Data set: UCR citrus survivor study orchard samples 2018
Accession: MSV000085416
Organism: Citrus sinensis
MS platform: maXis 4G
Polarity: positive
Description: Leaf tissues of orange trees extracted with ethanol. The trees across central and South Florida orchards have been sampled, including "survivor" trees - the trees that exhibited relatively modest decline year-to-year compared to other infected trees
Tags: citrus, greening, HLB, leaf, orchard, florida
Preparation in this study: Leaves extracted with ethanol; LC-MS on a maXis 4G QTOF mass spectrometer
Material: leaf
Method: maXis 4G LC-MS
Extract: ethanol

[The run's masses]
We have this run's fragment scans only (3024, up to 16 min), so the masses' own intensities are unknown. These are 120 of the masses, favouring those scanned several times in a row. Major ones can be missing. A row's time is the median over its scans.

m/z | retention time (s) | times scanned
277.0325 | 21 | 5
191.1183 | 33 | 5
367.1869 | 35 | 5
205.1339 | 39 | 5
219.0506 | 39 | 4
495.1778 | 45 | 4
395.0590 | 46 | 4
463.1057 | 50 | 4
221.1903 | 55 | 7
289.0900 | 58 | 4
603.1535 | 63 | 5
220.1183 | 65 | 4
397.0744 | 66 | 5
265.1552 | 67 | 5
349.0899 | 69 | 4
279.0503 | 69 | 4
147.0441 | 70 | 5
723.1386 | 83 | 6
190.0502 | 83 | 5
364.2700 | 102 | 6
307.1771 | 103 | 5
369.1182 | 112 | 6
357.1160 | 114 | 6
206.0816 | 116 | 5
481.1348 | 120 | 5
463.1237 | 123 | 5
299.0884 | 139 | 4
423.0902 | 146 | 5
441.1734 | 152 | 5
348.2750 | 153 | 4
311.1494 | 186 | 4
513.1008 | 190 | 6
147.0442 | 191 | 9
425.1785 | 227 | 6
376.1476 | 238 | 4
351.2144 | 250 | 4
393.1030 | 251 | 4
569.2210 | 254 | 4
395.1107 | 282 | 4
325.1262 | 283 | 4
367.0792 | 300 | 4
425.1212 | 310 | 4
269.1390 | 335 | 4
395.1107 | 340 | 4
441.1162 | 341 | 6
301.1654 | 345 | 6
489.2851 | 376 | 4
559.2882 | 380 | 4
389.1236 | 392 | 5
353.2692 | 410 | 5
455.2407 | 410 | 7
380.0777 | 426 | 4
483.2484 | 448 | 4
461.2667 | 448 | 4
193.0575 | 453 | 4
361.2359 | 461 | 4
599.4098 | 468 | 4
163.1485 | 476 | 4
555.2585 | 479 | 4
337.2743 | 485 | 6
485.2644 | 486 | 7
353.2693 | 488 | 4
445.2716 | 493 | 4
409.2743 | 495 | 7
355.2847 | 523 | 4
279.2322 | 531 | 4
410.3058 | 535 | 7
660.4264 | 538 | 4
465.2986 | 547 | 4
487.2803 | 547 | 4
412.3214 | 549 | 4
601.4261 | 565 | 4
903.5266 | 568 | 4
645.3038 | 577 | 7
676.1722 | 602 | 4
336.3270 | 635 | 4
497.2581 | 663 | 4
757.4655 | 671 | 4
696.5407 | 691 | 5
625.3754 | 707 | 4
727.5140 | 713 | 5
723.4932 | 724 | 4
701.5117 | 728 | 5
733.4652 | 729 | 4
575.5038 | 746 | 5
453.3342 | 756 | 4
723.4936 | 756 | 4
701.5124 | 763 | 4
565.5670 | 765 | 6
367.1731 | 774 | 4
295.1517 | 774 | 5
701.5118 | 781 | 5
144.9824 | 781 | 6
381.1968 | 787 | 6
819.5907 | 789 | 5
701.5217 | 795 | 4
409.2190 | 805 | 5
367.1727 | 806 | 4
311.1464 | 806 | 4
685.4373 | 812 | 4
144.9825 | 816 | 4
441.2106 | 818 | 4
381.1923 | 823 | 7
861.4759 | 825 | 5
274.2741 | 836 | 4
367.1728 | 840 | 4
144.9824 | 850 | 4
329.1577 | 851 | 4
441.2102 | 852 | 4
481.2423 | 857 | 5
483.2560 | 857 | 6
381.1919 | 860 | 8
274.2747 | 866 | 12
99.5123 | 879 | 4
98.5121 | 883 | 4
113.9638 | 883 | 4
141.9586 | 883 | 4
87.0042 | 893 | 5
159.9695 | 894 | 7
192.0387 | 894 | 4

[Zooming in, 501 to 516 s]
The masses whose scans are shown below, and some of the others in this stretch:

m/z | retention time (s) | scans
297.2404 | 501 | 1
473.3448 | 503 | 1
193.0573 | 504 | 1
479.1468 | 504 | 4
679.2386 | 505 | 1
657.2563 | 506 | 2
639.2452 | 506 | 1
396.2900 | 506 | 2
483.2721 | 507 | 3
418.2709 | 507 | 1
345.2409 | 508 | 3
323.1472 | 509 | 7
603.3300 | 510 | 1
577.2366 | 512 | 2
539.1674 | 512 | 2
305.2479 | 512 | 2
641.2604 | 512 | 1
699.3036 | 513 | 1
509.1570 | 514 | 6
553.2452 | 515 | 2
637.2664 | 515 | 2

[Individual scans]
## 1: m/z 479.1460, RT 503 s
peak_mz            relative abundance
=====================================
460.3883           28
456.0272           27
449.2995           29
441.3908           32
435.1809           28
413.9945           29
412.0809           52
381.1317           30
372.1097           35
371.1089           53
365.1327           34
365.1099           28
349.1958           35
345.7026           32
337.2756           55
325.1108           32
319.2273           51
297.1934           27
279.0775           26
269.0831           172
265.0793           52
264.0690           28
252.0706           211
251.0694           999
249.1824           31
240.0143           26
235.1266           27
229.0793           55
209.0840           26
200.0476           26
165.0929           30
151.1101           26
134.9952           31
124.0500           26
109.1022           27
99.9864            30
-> Tentative composition C28H24NaO6+. A better scan would help confirm this. Confidence 0.77.
Assigned peaks: 251.0694 C16H11O3+

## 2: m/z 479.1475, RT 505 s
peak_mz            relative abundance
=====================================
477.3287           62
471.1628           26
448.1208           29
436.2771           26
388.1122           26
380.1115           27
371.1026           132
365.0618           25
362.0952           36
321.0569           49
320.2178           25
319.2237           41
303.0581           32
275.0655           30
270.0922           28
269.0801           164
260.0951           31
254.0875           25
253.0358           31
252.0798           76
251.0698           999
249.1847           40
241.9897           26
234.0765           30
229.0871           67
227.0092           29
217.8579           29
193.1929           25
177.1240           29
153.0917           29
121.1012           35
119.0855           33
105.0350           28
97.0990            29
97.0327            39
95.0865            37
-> Tentative composition C28H24NaO6+. A better scan would help confirm this. Confidence 0.78.
Assigned peaks: 251.0698 C16H11O3+ | 269.0801 C16H13O4+

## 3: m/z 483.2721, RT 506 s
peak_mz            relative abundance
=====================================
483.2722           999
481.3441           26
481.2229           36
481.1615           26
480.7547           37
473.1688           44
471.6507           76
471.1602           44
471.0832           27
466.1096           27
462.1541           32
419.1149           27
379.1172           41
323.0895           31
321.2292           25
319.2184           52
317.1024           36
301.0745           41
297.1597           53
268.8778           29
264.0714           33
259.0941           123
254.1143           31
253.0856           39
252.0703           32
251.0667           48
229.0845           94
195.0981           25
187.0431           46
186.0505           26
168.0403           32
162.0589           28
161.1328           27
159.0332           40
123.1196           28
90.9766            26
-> Tentative composition C27H40NaO6+. Another ion of the same compound would help confirm this.

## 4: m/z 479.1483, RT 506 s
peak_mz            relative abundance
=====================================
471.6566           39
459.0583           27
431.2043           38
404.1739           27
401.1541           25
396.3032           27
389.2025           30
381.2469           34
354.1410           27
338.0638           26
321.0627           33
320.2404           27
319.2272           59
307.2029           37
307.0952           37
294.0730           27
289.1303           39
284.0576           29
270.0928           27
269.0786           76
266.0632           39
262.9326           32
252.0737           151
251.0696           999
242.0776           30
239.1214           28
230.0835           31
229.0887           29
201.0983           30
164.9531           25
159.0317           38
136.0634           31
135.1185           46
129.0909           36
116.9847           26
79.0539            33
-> Tentative composition C28H24NaO6+. A better scan would help confirm this. Confidence 0.77.
Assigned peaks: 251.0696 C16H11O3+ | 269.0786 C14H14NaO4+

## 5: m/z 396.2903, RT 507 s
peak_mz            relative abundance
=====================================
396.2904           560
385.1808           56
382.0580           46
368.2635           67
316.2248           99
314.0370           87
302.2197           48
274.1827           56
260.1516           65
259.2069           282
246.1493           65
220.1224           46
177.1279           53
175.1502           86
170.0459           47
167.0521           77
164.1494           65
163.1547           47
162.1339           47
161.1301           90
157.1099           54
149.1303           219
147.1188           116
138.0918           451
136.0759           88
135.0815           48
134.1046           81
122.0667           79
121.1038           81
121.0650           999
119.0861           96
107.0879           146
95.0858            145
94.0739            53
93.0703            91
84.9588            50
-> Ion formula C26H38NO2+; adduct and structure open. A better scan would help confirm this. Confidence 0.96.
Assigned peaks: 93.0703 C7H9+ | 95.0858 C7H11+ | 119.0861 C9H11+ | 121.0650 C8H9O+ | 136.0759 C8H10NO+ | 138.0918 C8H12NO+ | 177.1279 C12H17O+ | 246.1493 C15H20NO2+ | 396.2904 precursor

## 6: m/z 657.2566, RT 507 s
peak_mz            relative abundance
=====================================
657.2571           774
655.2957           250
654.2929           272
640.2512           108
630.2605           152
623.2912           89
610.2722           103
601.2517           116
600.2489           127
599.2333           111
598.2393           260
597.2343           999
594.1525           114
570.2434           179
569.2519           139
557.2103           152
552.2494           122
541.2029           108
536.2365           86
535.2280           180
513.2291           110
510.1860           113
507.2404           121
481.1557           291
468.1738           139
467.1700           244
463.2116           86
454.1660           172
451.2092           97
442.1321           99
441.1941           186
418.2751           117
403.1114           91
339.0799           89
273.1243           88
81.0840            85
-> Tentative composition C35H37N4O9+. A better scan would help confirm this. Confidence 0.85.
Assigned peaks: 273.1243 C15H17N2O3+ | 441.1941 C28H27NO4+• | 454.1660 C28H24NO5+ | 481.1557 C32H21N2O3+ | 510.1860 C26H28N3O8+ | 552.2494 C33H34N3O5+ | 569.2519 C33H35N3O6+• | 597.2343 C33H33N4O7+ (loss of C2H4O2) | 640.2512 C35H36N4O8+• | 657.2571 precursor

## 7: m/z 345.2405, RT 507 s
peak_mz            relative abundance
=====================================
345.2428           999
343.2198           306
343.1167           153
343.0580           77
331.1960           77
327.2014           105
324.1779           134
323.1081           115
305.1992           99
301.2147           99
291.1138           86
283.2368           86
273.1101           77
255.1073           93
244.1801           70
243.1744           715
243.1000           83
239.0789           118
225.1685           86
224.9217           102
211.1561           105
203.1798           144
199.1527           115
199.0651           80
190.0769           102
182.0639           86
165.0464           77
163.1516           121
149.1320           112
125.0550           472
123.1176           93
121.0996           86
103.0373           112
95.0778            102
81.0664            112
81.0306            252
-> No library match. No confident formula. Fragments with one fitting formula: 149.1320 C11H17+.

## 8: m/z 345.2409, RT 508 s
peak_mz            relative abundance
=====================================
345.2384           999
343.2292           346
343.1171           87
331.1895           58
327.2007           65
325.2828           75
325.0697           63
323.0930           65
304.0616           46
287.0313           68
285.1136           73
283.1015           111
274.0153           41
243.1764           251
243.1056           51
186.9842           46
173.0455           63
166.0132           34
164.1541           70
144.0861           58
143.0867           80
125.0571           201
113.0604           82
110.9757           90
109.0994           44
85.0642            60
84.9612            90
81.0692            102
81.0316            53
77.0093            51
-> Tentative composition C20H34NaO3+. A better scan would help confirm this.

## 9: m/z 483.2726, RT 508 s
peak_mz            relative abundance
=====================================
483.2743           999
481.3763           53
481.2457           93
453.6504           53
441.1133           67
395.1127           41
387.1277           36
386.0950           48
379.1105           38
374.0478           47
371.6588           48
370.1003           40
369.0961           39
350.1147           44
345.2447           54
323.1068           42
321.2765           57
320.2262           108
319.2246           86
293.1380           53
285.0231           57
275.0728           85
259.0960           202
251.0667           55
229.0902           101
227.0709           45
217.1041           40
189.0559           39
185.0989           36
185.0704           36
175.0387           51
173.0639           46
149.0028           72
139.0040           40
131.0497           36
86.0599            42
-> Tentative composition C27H40NaO6+. Another ion of the same compound would help confirm this.

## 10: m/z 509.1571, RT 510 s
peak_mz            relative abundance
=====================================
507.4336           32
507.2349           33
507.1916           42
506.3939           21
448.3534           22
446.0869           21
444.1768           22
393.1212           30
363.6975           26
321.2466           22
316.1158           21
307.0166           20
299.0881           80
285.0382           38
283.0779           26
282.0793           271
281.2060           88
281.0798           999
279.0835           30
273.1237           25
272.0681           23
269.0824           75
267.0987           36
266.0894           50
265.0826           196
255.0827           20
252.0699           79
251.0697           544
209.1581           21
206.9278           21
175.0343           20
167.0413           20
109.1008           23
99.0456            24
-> Reads as metal adduct ion. Confidence 0.57.

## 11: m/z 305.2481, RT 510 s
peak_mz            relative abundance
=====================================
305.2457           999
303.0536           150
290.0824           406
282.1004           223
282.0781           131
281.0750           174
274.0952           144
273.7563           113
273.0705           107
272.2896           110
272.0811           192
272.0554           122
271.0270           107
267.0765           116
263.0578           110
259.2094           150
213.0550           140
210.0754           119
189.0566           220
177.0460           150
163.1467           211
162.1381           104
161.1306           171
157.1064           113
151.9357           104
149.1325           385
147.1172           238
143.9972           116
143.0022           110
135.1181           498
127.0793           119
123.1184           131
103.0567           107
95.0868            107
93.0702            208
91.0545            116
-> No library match. No confident formula. Fragments with one fitting formula: 149.1325 C11H17+, 147.1172 C11H15+, 93.0702 C7H9+, 91.0545 C7H7+. Possible markers: 91.0545 (benzyl or tropylium).

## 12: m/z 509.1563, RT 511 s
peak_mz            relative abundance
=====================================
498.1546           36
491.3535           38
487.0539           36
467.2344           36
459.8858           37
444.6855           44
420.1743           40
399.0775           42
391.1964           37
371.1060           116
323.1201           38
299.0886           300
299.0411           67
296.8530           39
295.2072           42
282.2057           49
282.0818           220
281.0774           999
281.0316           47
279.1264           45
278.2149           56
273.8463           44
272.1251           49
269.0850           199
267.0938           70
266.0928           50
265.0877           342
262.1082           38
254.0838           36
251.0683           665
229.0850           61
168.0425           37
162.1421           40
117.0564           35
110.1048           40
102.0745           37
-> Reads as metal adduct ion. Confidence 0.57.

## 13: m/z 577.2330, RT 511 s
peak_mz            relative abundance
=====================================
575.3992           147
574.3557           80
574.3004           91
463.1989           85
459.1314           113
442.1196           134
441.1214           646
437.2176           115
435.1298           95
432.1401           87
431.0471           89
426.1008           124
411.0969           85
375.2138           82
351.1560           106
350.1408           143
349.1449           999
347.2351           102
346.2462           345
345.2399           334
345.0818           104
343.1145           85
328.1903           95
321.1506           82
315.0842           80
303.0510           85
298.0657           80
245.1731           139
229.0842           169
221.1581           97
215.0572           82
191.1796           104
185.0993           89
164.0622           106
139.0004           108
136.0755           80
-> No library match. No confident formula. Fragments with one fitting formula: 136.0755 C8H10NO+.

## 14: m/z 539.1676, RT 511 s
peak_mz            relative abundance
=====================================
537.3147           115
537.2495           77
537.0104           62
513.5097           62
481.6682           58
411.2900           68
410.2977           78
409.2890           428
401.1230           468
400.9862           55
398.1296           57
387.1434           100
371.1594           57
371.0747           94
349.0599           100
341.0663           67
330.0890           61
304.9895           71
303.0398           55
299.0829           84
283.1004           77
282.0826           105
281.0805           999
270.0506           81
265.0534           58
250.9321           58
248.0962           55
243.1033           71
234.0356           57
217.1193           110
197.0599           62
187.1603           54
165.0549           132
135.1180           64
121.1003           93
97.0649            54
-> Tentative composition C30H28NaO8+. Confidence 0.57.
Assigned peaks: 97.0649 C6H9O+ | 121.1003 C9H13+ | 165.0549 C9H9O3+ | 197.0599 C13H9O2+ | 217.1193 C12H18NaO2+ | 281.0805 C17H13O4+ | 341.0663 C18H13O7+ | 371.0747 C17H16NaO8+ | 387.1434 C21H23O7+ | 401.1230 C21H21O8+

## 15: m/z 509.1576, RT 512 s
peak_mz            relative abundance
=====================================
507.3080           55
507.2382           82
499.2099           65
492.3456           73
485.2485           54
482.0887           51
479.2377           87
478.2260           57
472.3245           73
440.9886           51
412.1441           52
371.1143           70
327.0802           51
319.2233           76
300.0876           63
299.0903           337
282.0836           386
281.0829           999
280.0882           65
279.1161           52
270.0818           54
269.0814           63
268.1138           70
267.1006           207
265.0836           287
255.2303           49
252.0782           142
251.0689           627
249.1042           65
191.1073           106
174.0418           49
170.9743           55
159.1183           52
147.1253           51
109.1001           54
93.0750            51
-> Reads as metal adduct ion. Confidence 0.57.

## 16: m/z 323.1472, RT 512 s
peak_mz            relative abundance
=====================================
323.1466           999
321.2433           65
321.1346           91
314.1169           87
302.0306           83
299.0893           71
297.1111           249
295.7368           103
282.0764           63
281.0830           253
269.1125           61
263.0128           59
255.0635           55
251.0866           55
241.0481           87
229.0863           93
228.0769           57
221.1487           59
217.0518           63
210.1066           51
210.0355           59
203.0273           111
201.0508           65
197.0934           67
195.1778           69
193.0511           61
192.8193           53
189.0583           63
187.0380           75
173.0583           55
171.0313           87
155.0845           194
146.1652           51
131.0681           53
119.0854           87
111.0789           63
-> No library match. No confident formula. Fragments with one fitting formula: 146.1652 C7H20N3+, 119.0854 C9H11+.

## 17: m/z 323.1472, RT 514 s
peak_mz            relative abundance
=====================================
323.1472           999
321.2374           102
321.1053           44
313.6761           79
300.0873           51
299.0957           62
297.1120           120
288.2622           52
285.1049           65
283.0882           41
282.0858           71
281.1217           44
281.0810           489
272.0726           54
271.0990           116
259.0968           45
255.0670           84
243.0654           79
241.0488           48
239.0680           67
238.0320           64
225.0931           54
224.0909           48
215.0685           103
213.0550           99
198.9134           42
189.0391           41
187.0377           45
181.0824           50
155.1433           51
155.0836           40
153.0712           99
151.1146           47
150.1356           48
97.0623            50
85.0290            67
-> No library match. No confident formula. Fragments with one fitting formula: 155.1433 C10H19O+, 85.0290 C4H5O2+.

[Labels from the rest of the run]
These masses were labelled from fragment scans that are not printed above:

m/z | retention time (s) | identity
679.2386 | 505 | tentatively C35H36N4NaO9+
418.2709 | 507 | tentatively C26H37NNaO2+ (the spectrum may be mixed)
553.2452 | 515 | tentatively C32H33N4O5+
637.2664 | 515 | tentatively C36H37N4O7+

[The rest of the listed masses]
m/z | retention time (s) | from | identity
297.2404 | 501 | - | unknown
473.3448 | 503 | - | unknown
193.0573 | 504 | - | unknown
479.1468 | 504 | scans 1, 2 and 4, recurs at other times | tentatively C28H24NaO6+ (perhaps background, or a peak's tail)
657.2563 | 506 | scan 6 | tentatively C35H37N4O9+
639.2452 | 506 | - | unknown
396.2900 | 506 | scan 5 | probably C26H38NO2+
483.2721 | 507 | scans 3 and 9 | tentatively C27H40NaO6+
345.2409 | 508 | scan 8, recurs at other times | tentatively C20H34NaO3+ (perhaps background, or a peak's tail)
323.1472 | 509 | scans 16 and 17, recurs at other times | unknown (perhaps background, or a peak's tail)
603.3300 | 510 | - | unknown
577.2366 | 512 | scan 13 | unknown
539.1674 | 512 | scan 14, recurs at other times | tentatively C30H28NaO8+ (perhaps background, or a peak's tail)
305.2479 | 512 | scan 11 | unknown
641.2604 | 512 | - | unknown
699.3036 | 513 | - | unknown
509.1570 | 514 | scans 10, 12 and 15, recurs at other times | probably a metal adduct ion (perhaps background, or a peak's tail)